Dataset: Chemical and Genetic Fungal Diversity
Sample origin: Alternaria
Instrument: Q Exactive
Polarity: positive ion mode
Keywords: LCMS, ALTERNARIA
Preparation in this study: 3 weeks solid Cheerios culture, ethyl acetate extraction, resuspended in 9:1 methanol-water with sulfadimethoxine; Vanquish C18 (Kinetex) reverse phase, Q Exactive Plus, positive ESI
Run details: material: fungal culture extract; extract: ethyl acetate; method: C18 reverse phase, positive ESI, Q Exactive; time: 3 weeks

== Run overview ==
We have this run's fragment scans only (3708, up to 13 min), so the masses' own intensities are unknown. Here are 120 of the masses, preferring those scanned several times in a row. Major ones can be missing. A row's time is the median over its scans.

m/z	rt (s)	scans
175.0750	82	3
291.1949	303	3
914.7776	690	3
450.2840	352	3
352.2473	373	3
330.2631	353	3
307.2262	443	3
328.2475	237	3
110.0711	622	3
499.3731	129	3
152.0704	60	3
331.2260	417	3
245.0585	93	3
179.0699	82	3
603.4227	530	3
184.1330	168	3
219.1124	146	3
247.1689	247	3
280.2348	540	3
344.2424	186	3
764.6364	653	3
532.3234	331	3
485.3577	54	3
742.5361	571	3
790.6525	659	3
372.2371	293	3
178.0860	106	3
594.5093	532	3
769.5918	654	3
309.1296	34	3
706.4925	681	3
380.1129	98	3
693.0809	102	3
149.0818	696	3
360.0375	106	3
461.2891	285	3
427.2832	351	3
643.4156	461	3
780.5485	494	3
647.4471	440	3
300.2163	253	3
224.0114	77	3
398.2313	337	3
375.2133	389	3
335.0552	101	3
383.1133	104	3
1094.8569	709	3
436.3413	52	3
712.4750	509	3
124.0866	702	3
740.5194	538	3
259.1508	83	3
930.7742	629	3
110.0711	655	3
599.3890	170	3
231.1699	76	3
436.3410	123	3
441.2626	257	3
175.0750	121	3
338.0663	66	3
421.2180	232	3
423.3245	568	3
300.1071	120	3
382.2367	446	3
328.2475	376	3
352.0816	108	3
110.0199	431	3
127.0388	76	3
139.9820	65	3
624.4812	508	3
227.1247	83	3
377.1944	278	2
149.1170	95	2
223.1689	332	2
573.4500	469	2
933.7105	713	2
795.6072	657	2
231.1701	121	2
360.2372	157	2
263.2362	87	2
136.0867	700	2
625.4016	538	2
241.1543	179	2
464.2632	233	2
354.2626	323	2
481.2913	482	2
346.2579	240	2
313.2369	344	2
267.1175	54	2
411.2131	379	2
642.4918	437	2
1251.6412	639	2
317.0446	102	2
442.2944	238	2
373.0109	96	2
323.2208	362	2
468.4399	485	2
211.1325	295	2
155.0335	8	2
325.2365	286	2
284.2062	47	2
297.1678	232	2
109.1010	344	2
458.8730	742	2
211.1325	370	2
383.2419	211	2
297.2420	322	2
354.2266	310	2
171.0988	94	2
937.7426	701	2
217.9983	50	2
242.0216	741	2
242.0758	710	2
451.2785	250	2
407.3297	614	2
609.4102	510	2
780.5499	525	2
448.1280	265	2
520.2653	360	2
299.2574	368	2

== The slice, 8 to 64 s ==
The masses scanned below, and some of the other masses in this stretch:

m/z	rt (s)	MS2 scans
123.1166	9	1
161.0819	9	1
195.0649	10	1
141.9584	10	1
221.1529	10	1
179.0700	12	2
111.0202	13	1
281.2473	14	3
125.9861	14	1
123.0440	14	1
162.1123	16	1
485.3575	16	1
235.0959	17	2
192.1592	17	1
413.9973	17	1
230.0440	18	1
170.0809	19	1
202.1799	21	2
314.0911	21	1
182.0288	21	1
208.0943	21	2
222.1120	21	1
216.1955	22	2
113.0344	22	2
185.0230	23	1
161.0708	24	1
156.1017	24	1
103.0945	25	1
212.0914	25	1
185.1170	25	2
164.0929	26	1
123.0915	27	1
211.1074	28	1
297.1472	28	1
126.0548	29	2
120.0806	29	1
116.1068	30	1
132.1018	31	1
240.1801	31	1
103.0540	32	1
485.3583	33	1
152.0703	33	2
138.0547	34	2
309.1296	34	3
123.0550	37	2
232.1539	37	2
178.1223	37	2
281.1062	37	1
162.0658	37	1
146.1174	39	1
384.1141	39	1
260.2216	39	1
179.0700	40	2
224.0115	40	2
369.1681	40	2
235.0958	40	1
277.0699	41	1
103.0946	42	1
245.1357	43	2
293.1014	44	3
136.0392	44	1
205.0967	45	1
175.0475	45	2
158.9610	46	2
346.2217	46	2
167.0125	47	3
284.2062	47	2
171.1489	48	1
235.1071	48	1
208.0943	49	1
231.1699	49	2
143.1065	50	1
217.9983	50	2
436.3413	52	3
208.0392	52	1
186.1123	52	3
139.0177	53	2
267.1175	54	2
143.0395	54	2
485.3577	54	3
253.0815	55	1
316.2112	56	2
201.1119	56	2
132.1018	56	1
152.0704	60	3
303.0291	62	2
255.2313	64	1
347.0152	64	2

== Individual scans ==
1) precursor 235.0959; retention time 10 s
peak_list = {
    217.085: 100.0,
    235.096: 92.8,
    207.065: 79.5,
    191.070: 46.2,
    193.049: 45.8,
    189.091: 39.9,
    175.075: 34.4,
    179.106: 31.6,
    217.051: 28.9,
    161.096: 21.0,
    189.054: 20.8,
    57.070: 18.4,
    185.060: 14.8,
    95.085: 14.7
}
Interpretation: Ion formula C13H15O4+; adduct and structure open. Confidence 1.00.
Fragment ions: 57.070: C4H9+ loss of C9H6O4 | 95.085: C7H11+ loss of C6H4O4 | 161.096: C11H13O+ loss of C2H2O3 | 175.075: C11H11O2+ loss of C2H4O2 | 179.106: C11H15O2+ loss of C2O2 | 185.060: C12H9O2+ | 189.054: C11H9O3+ loss of C2H6O | 189.091: C12H13O2+ loss of CH2O2 | 191.070: C11H11O3+ loss of C2H4O | 193.049: C10H9O4+ loss of C3H6 | 207.065: C11H11O4+ loss of C2H4 | 217.085: C13H13O3+ loss of H2O | 235.096: C13H15O4+ precursor

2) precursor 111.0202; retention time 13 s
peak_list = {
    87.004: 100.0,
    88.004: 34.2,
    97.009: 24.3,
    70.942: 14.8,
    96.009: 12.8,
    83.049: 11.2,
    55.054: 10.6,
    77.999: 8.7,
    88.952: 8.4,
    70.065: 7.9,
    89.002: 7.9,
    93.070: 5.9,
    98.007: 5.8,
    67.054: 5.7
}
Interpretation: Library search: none. No formula scored well.

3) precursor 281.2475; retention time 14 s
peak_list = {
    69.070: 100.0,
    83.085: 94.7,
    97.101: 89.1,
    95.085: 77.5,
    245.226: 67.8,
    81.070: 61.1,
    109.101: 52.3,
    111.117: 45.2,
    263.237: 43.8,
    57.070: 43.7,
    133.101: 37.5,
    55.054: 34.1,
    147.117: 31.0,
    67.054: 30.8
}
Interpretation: Ion formula C18H33O2+; adduct and structure open. Confidence 1.00.
Fragment ions: 55.054: C4H7+ | 57.070: C4H9+ | 67.054: C5H7+ | 69.070: C5H9+ | 81.070: C6H9+ | 83.085: C6H11+ loss of C12H22O2 | 95.085: C7H11+ loss of C11H22O2 | 97.101: C7H13+ loss of C11H20O2 | 109.101: C8H13+ loss of C10H20O2 | 111.117: C8H15+ loss of C10H18O2 | 147.117: C11H15+ | 245.226: C18H29+ loss of 2 H2O | 263.237: C18H31O+ loss of H2O

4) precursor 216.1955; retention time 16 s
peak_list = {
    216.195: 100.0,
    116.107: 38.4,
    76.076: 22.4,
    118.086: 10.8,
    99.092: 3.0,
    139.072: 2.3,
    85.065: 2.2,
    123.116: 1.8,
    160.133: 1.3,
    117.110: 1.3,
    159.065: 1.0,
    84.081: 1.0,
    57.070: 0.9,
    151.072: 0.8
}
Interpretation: C12H26NO2+; most likely C12H25NO2 as [M+H]+. No structure assigned. Confidence 0.93.
Possible structures for C12H25NO2 [M+H]+ (probability): 1-(2-hydroxypropyl)-2,2,6,6-tetramethylpiperidin-4-ol, CC(O)CN1C(C)(C)CC(O)CC1(C)C 0.13 | 1-(3-hydroxypropyl)-2,2,6,6-tetramethylpiperidin-4-ol, CC1(C)CC(O)CC(C)(C)N1CCCO (in silico) 0.05 | 1-(2-methoxyethyl)-2,2,6,6-tetramethylpiperidin-4-ol, COCCN1C(C)(C)CC(O)CC1(C)C 0.03 | none of these 0.79
Fragment ions: 76.076: C3H10NO+ loss of C9H16O | 85.065: C5H9O+ loss of C7H17NO | 116.107: C6H14NO+ loss of C6H12O | 118.086: C5H12NO2+ loss of C7H14 | 123.116: C9H15+ | 216.195: C12H26NO2+ precursor

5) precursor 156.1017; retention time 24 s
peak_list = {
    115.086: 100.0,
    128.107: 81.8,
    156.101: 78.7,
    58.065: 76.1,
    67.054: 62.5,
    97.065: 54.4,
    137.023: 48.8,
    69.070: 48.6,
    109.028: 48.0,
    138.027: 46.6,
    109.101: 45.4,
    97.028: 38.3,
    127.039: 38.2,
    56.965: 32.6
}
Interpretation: Ion formula C8H14NO2+; adduct and structure open. Confidence 1.00.
Fragment ions: 67.054: C5H7+ loss of C3H7NO2 | 69.070: C5H9+ loss of C3H5NO2 | 97.028: C5H5O2+ loss of C3H9N | 97.065: C6H9O+ loss of C2H5NO | 156.101: C8H14NO2+ precursor

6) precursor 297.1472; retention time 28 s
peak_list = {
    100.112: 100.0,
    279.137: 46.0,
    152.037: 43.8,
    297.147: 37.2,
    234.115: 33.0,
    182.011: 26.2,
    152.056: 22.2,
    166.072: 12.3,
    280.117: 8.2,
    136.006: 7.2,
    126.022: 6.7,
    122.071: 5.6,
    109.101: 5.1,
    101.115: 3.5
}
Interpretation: Ion formula probably C11H25N2O5S+. Confidence 0.57.
Fragment ions: 100.112: C6H14N+ loss of C5H11NO5S | 109.101: C8H13+ | 126.022: C2H8NO3S+ loss of C9H17NO2 | 136.006: C3H6NO3S+ loss of C8H19NO2 | 152.037: C4H10NO3S+ loss of C7H15NO2 | 182.011: C4H8NO5S+ loss of C7H17N | 234.115: C10H20NO3S+ loss of CH5NO2 | 279.137: C11H23N2O4S+ loss of H2O | 297.147: C11H25N2O5S+ precursor

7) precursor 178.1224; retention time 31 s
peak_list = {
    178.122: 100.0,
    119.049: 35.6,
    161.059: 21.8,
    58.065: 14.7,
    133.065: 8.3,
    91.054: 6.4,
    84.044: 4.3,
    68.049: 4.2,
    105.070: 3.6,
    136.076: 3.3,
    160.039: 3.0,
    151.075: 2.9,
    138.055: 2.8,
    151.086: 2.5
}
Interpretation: Ion formula C11H16NO+; adduct and structure open. Confidence 0.96.
Possible structures for C11H16NO [M]+ (probability): (2-formylphenyl)methyl-trimethylazanium, C[N+](C)(C)Cc1ccccc1C=O 0.25 | trimethyl(phenacyl)azanium, C[N+](C)(C)CC(=O)c1ccccc1 0.04 | (3-formylphenyl)methyl-trimethylazanium, C[N+](C)(C)Cc1cccc(C=O)c1 0.03 | none of these 0.68
Fragment ions: 58.065: C3H8N+ loss of C8H8O | 68.049: C4H6N+ loss of C7H10O | 84.044: C4H6NO+ loss of C7H10 | 91.054: C7H7+ loss of C4H9NO | 105.070: C8H9+ loss of C3H7NO | 119.049: C8H7O+ loss of C3H9N | 133.065: C9H9O+ loss of C2H7N | 136.076: C8H10NO+ loss of C3H6 | 178.122: C11H16NO+ precursor

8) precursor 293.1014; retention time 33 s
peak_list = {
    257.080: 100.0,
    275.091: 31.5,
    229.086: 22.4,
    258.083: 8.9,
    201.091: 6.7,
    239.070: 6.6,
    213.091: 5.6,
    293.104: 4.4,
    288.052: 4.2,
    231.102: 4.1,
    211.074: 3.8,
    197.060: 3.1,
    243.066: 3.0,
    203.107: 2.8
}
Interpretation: Level 2: Altenuene | C15H16O6 | [M+H]+ | COc1cc(O)c2c(c1)C1=CC(O)C(O)CC1(C)OC2=O No standard was run, so an isomer is possible.
Fragment ions: 197.060: C13H9O2+ | 201.091: C13H13O2+ loss of C2H4O4 | 203.107: C13H15O2+ loss of C2H2O4 | 211.074: C14H11O2+ | 213.091: C14H13O2+ loss of CH4O4 | 229.086: C14H13O3+ loss of CH2O2 + H2O | 231.102: C14H15O3+ loss of CH2O3 | 239.070: C15H11O3+ loss of 3 H2O | 257.080: C15H13O4+ loss of 2 H2O | 275.091: C15H15O5+ loss of H2O | 293.104: C15H17O6+ precursor

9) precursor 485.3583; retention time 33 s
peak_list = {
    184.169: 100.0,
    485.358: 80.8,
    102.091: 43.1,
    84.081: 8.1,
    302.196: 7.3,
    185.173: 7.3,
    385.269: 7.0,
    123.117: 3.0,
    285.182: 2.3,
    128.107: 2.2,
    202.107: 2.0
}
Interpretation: C26H49N2O6+; most likely C26H48N2O6 as [M+H]+. No structure assigned. Confidence 0.97.
Possible structures for C26H48N2O6 [M+H]+ (probability): CC1(C)CC(OC(=O)CCC(=O)OC2CC(C)(C)N(CCO)C(C)(C)C2)CC(C)(C)N1CCO 0.49 | CCON1C(C)(C)CC(OC(=O)CCC(=O)OC2CC(C)(C)N(OCC)C(C)(C)C2)CC1(C)C 0.05 | none of these 0.46
Fragment ions: 84.081: C5H10N+ | 102.091: C5H12NO+ | 184.169: C11H22NO+ | 302.196: C15H28NO5+ loss of C11H21NO | 385.269: C20H37N2O5+ loss of C6H12O | 485.358: C26H49N2O6+ precursor

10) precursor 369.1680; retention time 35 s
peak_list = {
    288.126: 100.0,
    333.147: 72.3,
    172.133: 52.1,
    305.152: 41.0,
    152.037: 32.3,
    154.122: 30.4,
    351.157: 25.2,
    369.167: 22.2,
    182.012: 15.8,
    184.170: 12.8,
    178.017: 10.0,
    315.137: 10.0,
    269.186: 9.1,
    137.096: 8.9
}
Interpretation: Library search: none. Tentative formulas, best first: C16H26N4O4P+ 0.75; C14H29N2O7S+ 0.21. Top candidate: [M+H]+ of C16H25N4O4P. Under C16H26N4O4P+: assigned product ions: 351.157 C16H24N4O3P+, 184.170 C11H22NO+, 154.122 C9H16NO+, 137.096 C9H13O+. Neutral losses: H2O to 351.157, 2 H2O to 333.147, CH2O2 + H2O to 305.152.

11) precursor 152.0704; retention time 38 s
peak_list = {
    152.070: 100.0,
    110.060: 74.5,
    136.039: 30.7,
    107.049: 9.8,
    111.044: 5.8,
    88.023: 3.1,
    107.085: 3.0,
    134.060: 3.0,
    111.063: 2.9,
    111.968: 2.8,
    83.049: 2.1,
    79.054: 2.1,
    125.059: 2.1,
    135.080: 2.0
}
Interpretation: Ion formula C8H10NO2+; adduct and structure open. Confidence 1.00.
Fragment ions: 107.049: C7H7O+ loss of CH3NO | 110.060: C6H8NO+ loss of C2H2O | 111.044: C6H7O2+ loss of C2H3N | 136.039: C7H6NO2+ loss of CH4 | 152.070: C8H10NO2+ precursor

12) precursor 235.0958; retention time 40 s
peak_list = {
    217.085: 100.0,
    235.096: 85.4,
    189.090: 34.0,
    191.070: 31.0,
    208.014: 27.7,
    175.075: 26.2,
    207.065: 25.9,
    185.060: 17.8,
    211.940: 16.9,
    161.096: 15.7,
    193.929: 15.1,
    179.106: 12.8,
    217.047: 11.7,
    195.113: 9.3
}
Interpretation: C13H15O4+; most likely C13H14O4 as [M+H]+. No structure assigned. Confidence 0.79.
Fragment ions: 161.096: C11H13O+ loss of C2H2O3 | 175.075: C11H11O2+ loss of C2H4O2 | 179.106: C11H15O2+ loss of C2O2 | 185.060: C12H9O2+ | 189.090: C12H13O2+ loss of CH2O2 | 191.070: C11H11O3+ loss of C2H4O | 207.065: C11H11O4+ loss of C2H4 | 217.085: C13H13O3+ loss of H2O | 235.096: C13H15O4+ precursor

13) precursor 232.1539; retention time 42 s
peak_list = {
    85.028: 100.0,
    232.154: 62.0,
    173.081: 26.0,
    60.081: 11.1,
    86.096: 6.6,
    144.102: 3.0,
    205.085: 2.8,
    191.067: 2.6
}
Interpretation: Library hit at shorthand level: CAR 4:0 | C11H21NO4 | [M+H]+.
Fragment ions: 60.081: C3H10N+ loss of C8H12O4 | 85.028: C4H5O2+ loss of C7H17NO2 | 144.102: C7H14NO2+ loss of C4H8O2 | 173.081: C8H13O4+ loss of C3H9N | 232.154: C11H22NO4+ precursor

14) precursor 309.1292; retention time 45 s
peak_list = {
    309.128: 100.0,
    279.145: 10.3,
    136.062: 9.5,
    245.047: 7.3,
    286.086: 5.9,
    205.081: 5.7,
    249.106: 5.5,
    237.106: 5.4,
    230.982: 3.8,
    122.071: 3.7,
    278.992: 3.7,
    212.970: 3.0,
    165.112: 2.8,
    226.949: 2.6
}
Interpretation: Ion formula probably C12H17N6O4+. This scan alone may not settle the call.

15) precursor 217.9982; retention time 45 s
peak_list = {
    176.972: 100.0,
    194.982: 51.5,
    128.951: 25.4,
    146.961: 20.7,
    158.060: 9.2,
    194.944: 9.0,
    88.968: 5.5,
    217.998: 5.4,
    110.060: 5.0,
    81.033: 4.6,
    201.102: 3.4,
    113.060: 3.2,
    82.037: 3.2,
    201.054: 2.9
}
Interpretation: Reads as inorganic or metal-containing ion. Confidence 0.80.

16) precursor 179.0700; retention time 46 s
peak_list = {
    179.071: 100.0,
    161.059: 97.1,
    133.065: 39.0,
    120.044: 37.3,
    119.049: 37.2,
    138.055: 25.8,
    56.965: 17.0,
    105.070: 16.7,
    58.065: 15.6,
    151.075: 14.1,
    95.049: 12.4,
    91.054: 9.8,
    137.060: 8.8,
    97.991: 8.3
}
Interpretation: C10H11O3+; most likely C10H10O3 as [M+H]+. No structure assigned. Confidence 0.88.
Fragment ions: 91.054: C7H7+ loss of C3H4O3 | 95.049: C6H7O+ loss of C4H4O2 | 105.070: C8H9+ loss of C2H2O3 | 119.049: C8H7O+ loss of C2H4O2 | 133.065: C9H9O+ loss of CH2O2 | 137.060: C8H9O2+ loss of C2H2O | 151.075: C9H11O2+ loss of CO | 161.059: C10H9O2+ loss of H2O | 179.071: C10H11O3+ precursor

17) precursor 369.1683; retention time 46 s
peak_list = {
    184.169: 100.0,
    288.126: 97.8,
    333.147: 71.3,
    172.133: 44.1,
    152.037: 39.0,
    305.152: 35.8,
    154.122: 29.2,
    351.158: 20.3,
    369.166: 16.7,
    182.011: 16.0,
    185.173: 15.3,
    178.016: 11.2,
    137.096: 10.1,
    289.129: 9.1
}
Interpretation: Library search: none. Tentative formulas, best first: C16H26N4O4P+ 0.69; C14H29N2O7S+ 0.19. Top candidate: [M+H]+ of C16H25N4O4P. Under C16H26N4O4P+: assigned product ions: 351.158 C16H24N4O3P+, 184.169 C11H22NO+, 154.122 C9H16NO+, 137.096 C9H13O+. Neutral losses: H2O to 351.158, 2 H2O to 333.147, CH2O2 + H2O to 305.152.

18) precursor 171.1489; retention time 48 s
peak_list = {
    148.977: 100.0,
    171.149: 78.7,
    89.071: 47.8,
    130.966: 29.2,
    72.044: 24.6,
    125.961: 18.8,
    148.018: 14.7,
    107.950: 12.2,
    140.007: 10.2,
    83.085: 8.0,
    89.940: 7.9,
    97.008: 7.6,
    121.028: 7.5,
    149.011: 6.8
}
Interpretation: Ion formula probably C9H19N2O+. Some main peaks are unassigned, so the spectrum may be mixed.

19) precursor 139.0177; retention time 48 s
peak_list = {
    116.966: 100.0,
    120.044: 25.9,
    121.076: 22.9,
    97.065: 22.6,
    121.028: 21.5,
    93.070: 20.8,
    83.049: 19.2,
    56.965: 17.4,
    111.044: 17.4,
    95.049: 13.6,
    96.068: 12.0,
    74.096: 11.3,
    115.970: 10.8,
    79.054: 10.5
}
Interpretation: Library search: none. No formula scored well.

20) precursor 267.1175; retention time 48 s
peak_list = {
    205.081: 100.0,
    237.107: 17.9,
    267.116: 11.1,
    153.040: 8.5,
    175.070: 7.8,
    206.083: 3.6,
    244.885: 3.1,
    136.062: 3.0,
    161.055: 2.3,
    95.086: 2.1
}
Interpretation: C8H16N6NaO3+; most likely C8H16N6O3 as [M+Na]+. No structure assigned. Confidence 0.78.
Possible structures for C8H16N6O3 [M+Na]+ (probability): COCN(COC)c1nc(N)nc(NCO)n1 0.47 | COCNc1nc(NCO)nc(NCOC)n1 0.10 | COCNc1nc(N)nc(N(CO)COC)n1 0.05 | none of these 0.38
Fragment ions: 153.040: C5H5N4O2+ | 205.081: C6H10N6NaO+ loss of C2H6O2 | 237.107: C7H14N6NaO2+ loss of CH2O | 267.116: C8H16N6NaO3+ precursor

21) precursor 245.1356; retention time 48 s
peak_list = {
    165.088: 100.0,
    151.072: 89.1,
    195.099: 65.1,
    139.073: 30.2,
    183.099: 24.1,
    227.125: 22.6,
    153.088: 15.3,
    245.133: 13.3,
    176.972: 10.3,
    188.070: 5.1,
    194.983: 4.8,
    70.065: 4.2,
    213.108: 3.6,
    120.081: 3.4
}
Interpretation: Ion formula probably C8H17N6O3+. Confidence 0.70.
Fragment ions: 70.065: C4H8N+ loss of C4H9N5O3 | 165.088: C6H9N6+ | 183.099: C6H11N6O+ loss of C2H6O2 | 195.099: C7H11N6O+ | 227.125: C8H15N6O2+ loss of H2O | 245.133: C8H17N6O3+ precursor

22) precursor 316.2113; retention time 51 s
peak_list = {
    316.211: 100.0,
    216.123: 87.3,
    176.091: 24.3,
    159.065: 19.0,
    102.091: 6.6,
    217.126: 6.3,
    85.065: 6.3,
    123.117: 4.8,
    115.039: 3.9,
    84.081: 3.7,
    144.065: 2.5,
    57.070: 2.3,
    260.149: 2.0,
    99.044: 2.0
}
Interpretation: [M+H]+ of C16H29NO5; best candidate, uncertain: COC(=O)CCC(=O)OCCN1C(C)(C)CC(O)CC1(C)C. Confidence 0.66.
Possible structures for C16H29NO5 [M+H]+ (probability): COC(=O)CCC(=O)OCCN1C(C)(C)CC(O)CC1(C)C 0.66 | C=C(CC(=O)OC)OOCCN1C(C)(C)CC(O)CC1(C)C 0.06 | COC(=O)CCC(=O)OCCN1C(C)(C)CCC(O)C1(C)C 0.03 | none of these 0.25
Fragment ions: 84.081: C5H10N+ | 85.065: C5H9O+ | 102.091: C5H12NO+ | 115.039: C5H7O3+ | 123.117: C9H15+ loss of C7H15NO5 | 159.065: C7H11O4+ loss of C9H19NO | 176.091: C7H14NO4+ loss of C9H16O | 216.123: C10H18NO4+ loss of C6H12O | 316.211: C16H30NO5+ precursor

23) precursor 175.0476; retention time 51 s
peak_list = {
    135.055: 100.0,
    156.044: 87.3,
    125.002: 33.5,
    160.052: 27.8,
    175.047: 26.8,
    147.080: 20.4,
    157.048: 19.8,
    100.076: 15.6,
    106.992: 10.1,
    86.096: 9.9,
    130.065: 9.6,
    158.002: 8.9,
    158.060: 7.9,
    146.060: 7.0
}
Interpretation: Ion formula probably C7H8N2NaO2+. This ion alone may not settle the call.

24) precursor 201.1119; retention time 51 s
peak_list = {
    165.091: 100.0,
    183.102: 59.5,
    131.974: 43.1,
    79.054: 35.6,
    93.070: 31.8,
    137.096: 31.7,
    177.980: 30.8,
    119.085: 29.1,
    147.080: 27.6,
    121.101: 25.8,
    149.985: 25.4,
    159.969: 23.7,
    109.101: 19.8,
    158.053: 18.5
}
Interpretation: C10H17O4+; most likely C10H16O4 as [M+H]+. No structure assigned. Confidence 0.90.
Fragment ions: 79.054: C6H7+ loss of C4H10O4 | 93.070: C7H9+ loss of C3H8O4 | 109.101: C8H13+ loss of C2H4O4 | 119.085: C9H11+ | 137.096: C9H13O+ loss of CH2O2 + H2O | 147.080: C10H11O+ loss of 3 H2O | 165.091: C10H13O2+ loss of 2 H2O | 183.102: C10H15O3+ loss of H2O

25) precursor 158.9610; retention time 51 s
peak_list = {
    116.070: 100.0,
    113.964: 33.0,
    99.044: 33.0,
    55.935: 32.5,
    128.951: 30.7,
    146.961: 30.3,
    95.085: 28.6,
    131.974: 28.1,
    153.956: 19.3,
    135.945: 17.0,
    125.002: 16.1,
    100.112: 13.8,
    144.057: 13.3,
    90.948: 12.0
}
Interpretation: Reads as iron adduct ion (FeC3H5NO3+). Confidence 0.96.

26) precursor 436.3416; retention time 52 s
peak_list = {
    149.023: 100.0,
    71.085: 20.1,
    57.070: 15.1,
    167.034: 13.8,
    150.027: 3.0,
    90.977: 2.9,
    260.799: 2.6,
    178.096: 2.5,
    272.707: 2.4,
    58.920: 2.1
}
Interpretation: C26H46NO4+; most likely C26H42O4 as [M+NH4]+. No structure assigned. Confidence 0.92.
Possible structures for C26H42O4 [M+NH4]+ (probability): Dinonyl phthalate, CCCCCCCCCOC(=O)c1ccccc1C(=O)OCCCCCCCCC 0.11 | Octyl decyl phthalate, CCCCCCCCCCOC(=O)c1ccccc1C(=O)OCCCCCCCC 0.05 | 1-O-heptyl 2-O-undecyl benzene-1,2-dicarboxylate, CCCCCCCCCCCOC(=O)c1ccccc1C(=O)OCCCCCCC 0.04 | bis(2-ethylheptyl) benzene-1,2-dicarboxylate, CCCCCC(CC)COC(=O)c1ccccc1C(=O)OCC(CC)CCCCC 0.03 | none of these 0.77
Fragment ions: 57.070: C4H9+ | 71.085: C5H11+ | 149.023: C8H5O3+ | 167.034: C8H7O4+

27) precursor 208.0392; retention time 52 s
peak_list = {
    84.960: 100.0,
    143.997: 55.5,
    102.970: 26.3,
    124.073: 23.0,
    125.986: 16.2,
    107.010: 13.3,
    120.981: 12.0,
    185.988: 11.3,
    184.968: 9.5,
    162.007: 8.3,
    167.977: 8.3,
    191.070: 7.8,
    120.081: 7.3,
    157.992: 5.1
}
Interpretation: Reads as calcium adduct ion (CaC7H10N3O2+). Confidence 0.63.

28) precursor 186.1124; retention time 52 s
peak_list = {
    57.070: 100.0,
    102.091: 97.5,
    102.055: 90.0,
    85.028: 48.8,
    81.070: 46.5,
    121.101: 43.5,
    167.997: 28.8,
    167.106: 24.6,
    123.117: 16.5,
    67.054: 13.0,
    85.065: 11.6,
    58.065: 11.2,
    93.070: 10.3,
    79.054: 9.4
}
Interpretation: C9H16NO3+; most likely C9H15NO3 as [M+H]+. No structure assigned. Confidence 0.82.
Possible structures for C9H15NO3 [M+H]+ (probability): CC(=O)CC(=O)NC(=O)CC(C)C (in silico) 0.07 | 2-methyl-N-(3-oxobutanoyl)butanamide, CCC(C)C(=O)NC(=O)CC(C)=O 0.06 | N-(3-oxobutanoyl)pentanamide, CCCCC(=O)NC(=O)CC(C)=O 0.04 | none of these 0.83
Fragment ions: 57.070: C4H9+ loss of C5H7NO3 | 58.065: C3H8N+ loss of C6H8O3 | 67.054: C5H7+ loss of C4H9NO3 | 79.054: C6H7+ loss of C3H9NO3 | 81.070: C6H9+ loss of C3H7NO3 | 85.028: C4H5O2+ loss of C5H11NO | 85.065: C5H9O+ loss of C4H7NO2 | 93.070: C7H9+ loss of C2H7NO3 | 102.055: C4H8NO2+ loss of C5H8O | 102.091: C5H12NO+ loss of C4H4O2

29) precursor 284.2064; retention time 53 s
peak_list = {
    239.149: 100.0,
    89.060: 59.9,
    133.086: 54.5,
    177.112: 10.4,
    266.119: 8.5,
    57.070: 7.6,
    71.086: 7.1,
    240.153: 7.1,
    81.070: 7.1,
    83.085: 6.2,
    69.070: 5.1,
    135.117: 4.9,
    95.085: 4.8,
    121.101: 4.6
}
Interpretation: C12H30NO6+; most likely C12H26O6 as [M+NH4]+. No structure assigned. Confidence 0.82.
Possible structures for C12H26O6 [M+NH4]+ (probability): 3,6,9,12,15-Pentaoxaheptadecan-1-ol, CCOCCOCCOCCOCCOCCO 0.30 | none of these 0.70
Fragment ions: 57.070: C4H9+ | 69.070: C5H9+ | 71.086: C5H11+ | 81.070: C6H9+ | 83.085: C6H11+ | 89.060: C4H9O2+ | 95.085: C7H11+ | 135.117: C10H15+ | 239.149: C10H23O6+ loss of C2H7N

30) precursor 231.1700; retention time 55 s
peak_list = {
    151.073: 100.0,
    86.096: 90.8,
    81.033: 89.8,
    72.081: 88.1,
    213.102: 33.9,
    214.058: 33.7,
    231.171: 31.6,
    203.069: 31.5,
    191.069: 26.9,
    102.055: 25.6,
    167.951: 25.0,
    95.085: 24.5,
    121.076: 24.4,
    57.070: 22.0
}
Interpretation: Ion formula probably C11H23N2O3+. Confidence 0.59.
Possible structures for C11H22N2O3 [M+H]+ (probability): Valylleucine, CC(C)CC(NC(=O)C(N)C(C)C)C(=O)O 0.14 | none of these 0.86
Fragment ions: 57.070: C4H9+ loss of C7H14N2O3 | 72.081: C4H10N+ loss of C7H13NO3 | 81.033: C5H5O+ | 86.096: C5H12N+ loss of C6H11NO3 | 95.085: C7H11+ loss of C4H12N2O3 | 102.055: C4H8NO2+ loss of C7H15NO | 121.076: C7H9N2+ | 231.171: C11H23N2O3+ precursor

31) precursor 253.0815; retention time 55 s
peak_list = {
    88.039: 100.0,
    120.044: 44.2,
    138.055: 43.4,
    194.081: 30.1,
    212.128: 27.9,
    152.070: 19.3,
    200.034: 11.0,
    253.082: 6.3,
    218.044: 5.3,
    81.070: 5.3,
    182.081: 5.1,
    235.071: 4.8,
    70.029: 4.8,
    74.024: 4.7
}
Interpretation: C11H13N2O5+; most likely C11H12N2O5 as [M+H]+. No structure assigned. Confidence 1.00.
Possible structures for C11H12N2O5 [M+H]+ (probability): 2-[(2-amino-3-carboxypropanoyl)amino]benzoic acid, NC(CC(=O)O)C(=O)Nc1ccccc1C(=O)O 0.44 | none of these 0.56
Fragment ions: 70.029: C3H4NO+ loss of C8H9NO4 | 74.024: C2H4NO2+ loss of C9H9NO3 | 81.070: C6H9+ loss of C5H4N2O5 | 88.039: C3H6NO2+ loss of C8H7NO3 | 120.044: C7H6NO+ loss of C4H7NO4 | 138.055: C7H8NO2+ loss of C4H5NO3 | 152.070: C8H10NO2+ loss of C3H3NO3 | 182.081: C9H12NO3+ loss of C2HNO2 | 194.081: C10H12NO3+ loss of CHNO2 | 200.034: C11H6NO3+ loss of 2 H2O + NH3 | 218.044: C11H8NO4+ loss of H2O + NH3 | 235.071: C11H11N2O4+ loss of H2O | 253.082: C11H13N2O5+ precursor

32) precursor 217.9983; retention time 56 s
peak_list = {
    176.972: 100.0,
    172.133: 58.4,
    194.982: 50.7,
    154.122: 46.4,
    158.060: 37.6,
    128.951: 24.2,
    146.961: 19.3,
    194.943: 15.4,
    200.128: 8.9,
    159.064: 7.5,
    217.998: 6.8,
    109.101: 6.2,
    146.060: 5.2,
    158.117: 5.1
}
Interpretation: Ion formula probably C6H7ClFNNaO3+. This scan alone may not settle the call. Some main peaks are unassigned, so the spectrum may be mixed.

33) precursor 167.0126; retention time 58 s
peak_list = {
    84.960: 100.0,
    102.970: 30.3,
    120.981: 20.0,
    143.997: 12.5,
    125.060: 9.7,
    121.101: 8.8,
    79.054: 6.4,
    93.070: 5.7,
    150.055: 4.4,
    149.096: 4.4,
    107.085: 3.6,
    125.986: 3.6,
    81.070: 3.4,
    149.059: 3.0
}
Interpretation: Reads as inorganic or metal-containing ion. Confidence 0.80.

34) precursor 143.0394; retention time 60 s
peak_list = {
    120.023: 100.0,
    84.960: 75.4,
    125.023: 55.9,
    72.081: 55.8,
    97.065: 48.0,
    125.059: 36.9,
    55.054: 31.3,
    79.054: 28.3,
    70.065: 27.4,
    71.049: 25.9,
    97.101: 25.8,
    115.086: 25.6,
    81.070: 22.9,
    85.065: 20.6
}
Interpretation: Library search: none. No formula scored well. Low-mass fragments fit 97.065 C6H9O+, 81.070 C6H9+, 79.054 C6H7+, 71.049 C4H7O+, 70.065 C4H8N+. Commonly read as 70.065 (proline immonium), though other structures fit.

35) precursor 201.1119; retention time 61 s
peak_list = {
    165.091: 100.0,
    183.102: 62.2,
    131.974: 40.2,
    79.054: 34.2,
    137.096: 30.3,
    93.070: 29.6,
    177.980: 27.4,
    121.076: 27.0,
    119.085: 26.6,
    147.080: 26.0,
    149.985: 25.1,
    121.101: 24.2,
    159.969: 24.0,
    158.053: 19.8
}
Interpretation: C10H17O4+; most likely C10H16O4 as [M+H]+. No structure assigned. Confidence 0.90.
Fragment ions: 79.054: C6H7+ loss of C4H10O4 | 93.070: C7H9+ loss of C3H8O4 | 119.085: C9H11+ | 137.096: C9H13O+ loss of CH2O2 + H2O | 147.080: C10H11O+ loss of 3 H2O | 165.091: C10H13O2+ loss of 2 H2O | 183.102: C10H15O3+ loss of H2O

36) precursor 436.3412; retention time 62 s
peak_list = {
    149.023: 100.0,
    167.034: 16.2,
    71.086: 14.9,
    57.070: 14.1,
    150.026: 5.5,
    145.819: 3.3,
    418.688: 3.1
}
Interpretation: C26H46NO4+; most likely C26H42O4 as [M+NH4]+. No structure assigned. Confidence 0.92.
Possible structures for C26H42O4 [M+NH4]+ (probability): Dinonyl phthalate, CCCCCCCCCOC(=O)c1ccccc1C(=O)OCCCCCCCCC 0.11 | Octyl decyl phthalate, CCCCCCCCCCOC(=O)c1ccccc1C(=O)OCCCCCCCC 0.05 | 1-O-heptyl 2-O-undecyl benzene-1,2-dicarboxylate, CCCCCCCCCCCOC(=O)c1ccccc1C(=O)OCCCCCCC 0.04 | bis(2-ethylheptyl) benzene-1,2-dicarboxylate, CCCCCC(CC)COC(=O)c1ccccc1C(=O)OCC(CC)CCCCC 0.03 | none of these 0.77
Fragment ions: 57.070: C4H9+ | 71.086: C5H11+ | 149.023: C8H5O3+ | 167.034: C8H7O4+

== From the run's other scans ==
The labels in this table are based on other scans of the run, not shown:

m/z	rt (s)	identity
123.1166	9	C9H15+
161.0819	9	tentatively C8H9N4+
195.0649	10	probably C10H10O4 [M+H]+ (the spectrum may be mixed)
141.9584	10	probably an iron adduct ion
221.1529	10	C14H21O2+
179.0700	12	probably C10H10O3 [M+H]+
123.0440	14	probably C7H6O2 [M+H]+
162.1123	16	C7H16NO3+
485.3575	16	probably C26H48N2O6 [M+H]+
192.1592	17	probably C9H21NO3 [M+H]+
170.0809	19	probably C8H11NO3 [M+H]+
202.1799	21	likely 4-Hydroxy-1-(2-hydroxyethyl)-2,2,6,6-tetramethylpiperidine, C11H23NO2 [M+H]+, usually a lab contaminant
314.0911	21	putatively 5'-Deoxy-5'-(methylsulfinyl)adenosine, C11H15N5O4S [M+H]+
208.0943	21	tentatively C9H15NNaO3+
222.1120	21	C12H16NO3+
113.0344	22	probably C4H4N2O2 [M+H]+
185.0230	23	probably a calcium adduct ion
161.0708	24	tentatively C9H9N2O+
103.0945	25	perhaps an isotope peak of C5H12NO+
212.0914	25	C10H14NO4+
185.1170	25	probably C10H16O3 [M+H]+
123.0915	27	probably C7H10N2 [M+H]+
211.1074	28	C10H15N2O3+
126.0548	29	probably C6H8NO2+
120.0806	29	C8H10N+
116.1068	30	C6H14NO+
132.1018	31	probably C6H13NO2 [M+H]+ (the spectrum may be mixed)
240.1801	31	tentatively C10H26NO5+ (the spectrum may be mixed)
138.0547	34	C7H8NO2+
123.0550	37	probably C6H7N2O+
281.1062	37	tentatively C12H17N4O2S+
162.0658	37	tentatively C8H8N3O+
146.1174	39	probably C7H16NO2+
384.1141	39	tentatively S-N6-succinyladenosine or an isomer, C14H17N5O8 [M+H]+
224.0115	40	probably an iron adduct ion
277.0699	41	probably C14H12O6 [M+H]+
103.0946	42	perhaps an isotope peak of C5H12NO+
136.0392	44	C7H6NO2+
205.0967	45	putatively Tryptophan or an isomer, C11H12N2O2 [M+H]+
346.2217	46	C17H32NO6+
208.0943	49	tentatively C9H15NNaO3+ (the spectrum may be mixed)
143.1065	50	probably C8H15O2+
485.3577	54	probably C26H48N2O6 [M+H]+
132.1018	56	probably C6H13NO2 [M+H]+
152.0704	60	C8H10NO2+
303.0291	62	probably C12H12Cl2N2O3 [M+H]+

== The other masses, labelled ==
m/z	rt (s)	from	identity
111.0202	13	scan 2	unknown
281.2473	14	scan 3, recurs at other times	C18H33O2+ (perhaps background, or a peak's tail)
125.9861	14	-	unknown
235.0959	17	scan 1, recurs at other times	C13H15O4+ (perhaps background, or a peak's tail)
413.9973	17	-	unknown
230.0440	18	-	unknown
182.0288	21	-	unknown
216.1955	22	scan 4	probably C12H25NO2 [M+H]+
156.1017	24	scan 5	C8H14NO2+
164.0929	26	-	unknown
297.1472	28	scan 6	tentatively C11H25N2O5S+
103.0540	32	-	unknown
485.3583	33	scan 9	probably C26H48N2O6 [M+H]+
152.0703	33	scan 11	C8H10NO2+
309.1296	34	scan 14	tentatively C12H17N6O4+
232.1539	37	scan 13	putatively CAR 4:0, C11H21NO4 [M+H]+
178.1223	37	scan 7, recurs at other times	C11H16NO+ (perhaps background, or a peak's tail)
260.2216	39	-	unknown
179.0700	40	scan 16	probably C10H10O3 [M+H]+
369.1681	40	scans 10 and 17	unknown
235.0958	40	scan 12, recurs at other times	probably C13H14O4 [M+H]+ (perhaps background, or a peak's tail)
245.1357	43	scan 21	tentatively C8H17N6O3+
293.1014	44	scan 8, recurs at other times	putatively Altenuene, C15H16O6 [M+H]+ (perhaps background, or a peak's tail)
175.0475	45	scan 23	tentatively C7H8N2NaO2+
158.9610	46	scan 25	probably an iron adduct ion
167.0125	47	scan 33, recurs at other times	probably an inorganic or metal-containing ion (perhaps background, or a peak's tail)
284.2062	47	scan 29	probably C12H26O6 [M+NH4]+
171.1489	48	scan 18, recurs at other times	tentatively C9H19N2O+ (the spectrum may be mixed) (perhaps background, or a peak's tail)
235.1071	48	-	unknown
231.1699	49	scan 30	tentatively C11H23N2O3+
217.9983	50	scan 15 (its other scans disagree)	probably an inorganic or metal-containing ion
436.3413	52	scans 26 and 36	probably C26H42O4 [M+NH4]+
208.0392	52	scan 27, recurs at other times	probably a calcium adduct ion (perhaps background, or a peak's tail)
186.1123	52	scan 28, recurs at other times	probably C9H15NO3 [M+H]+ (perhaps background, or a peak's tail)
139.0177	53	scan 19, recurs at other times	unknown (perhaps background, or a peak's tail)
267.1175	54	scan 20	probably C8H16N6O3 [M+Na]+
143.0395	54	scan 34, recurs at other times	unknown (perhaps background, or a peak's tail)
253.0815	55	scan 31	probably C11H12N2O5 [M+H]+
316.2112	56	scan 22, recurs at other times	tentatively COC(=O)CCC(=O)OCCN1C(C)(C)CC(O)CC1(C)C, C16H29NO5 [M+H]+, usually a lab contaminant (perhaps background, or a peak's tail)
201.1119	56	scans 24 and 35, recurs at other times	probably C10H16O4 [M+H]+ (perhaps background, or a peak's tail)
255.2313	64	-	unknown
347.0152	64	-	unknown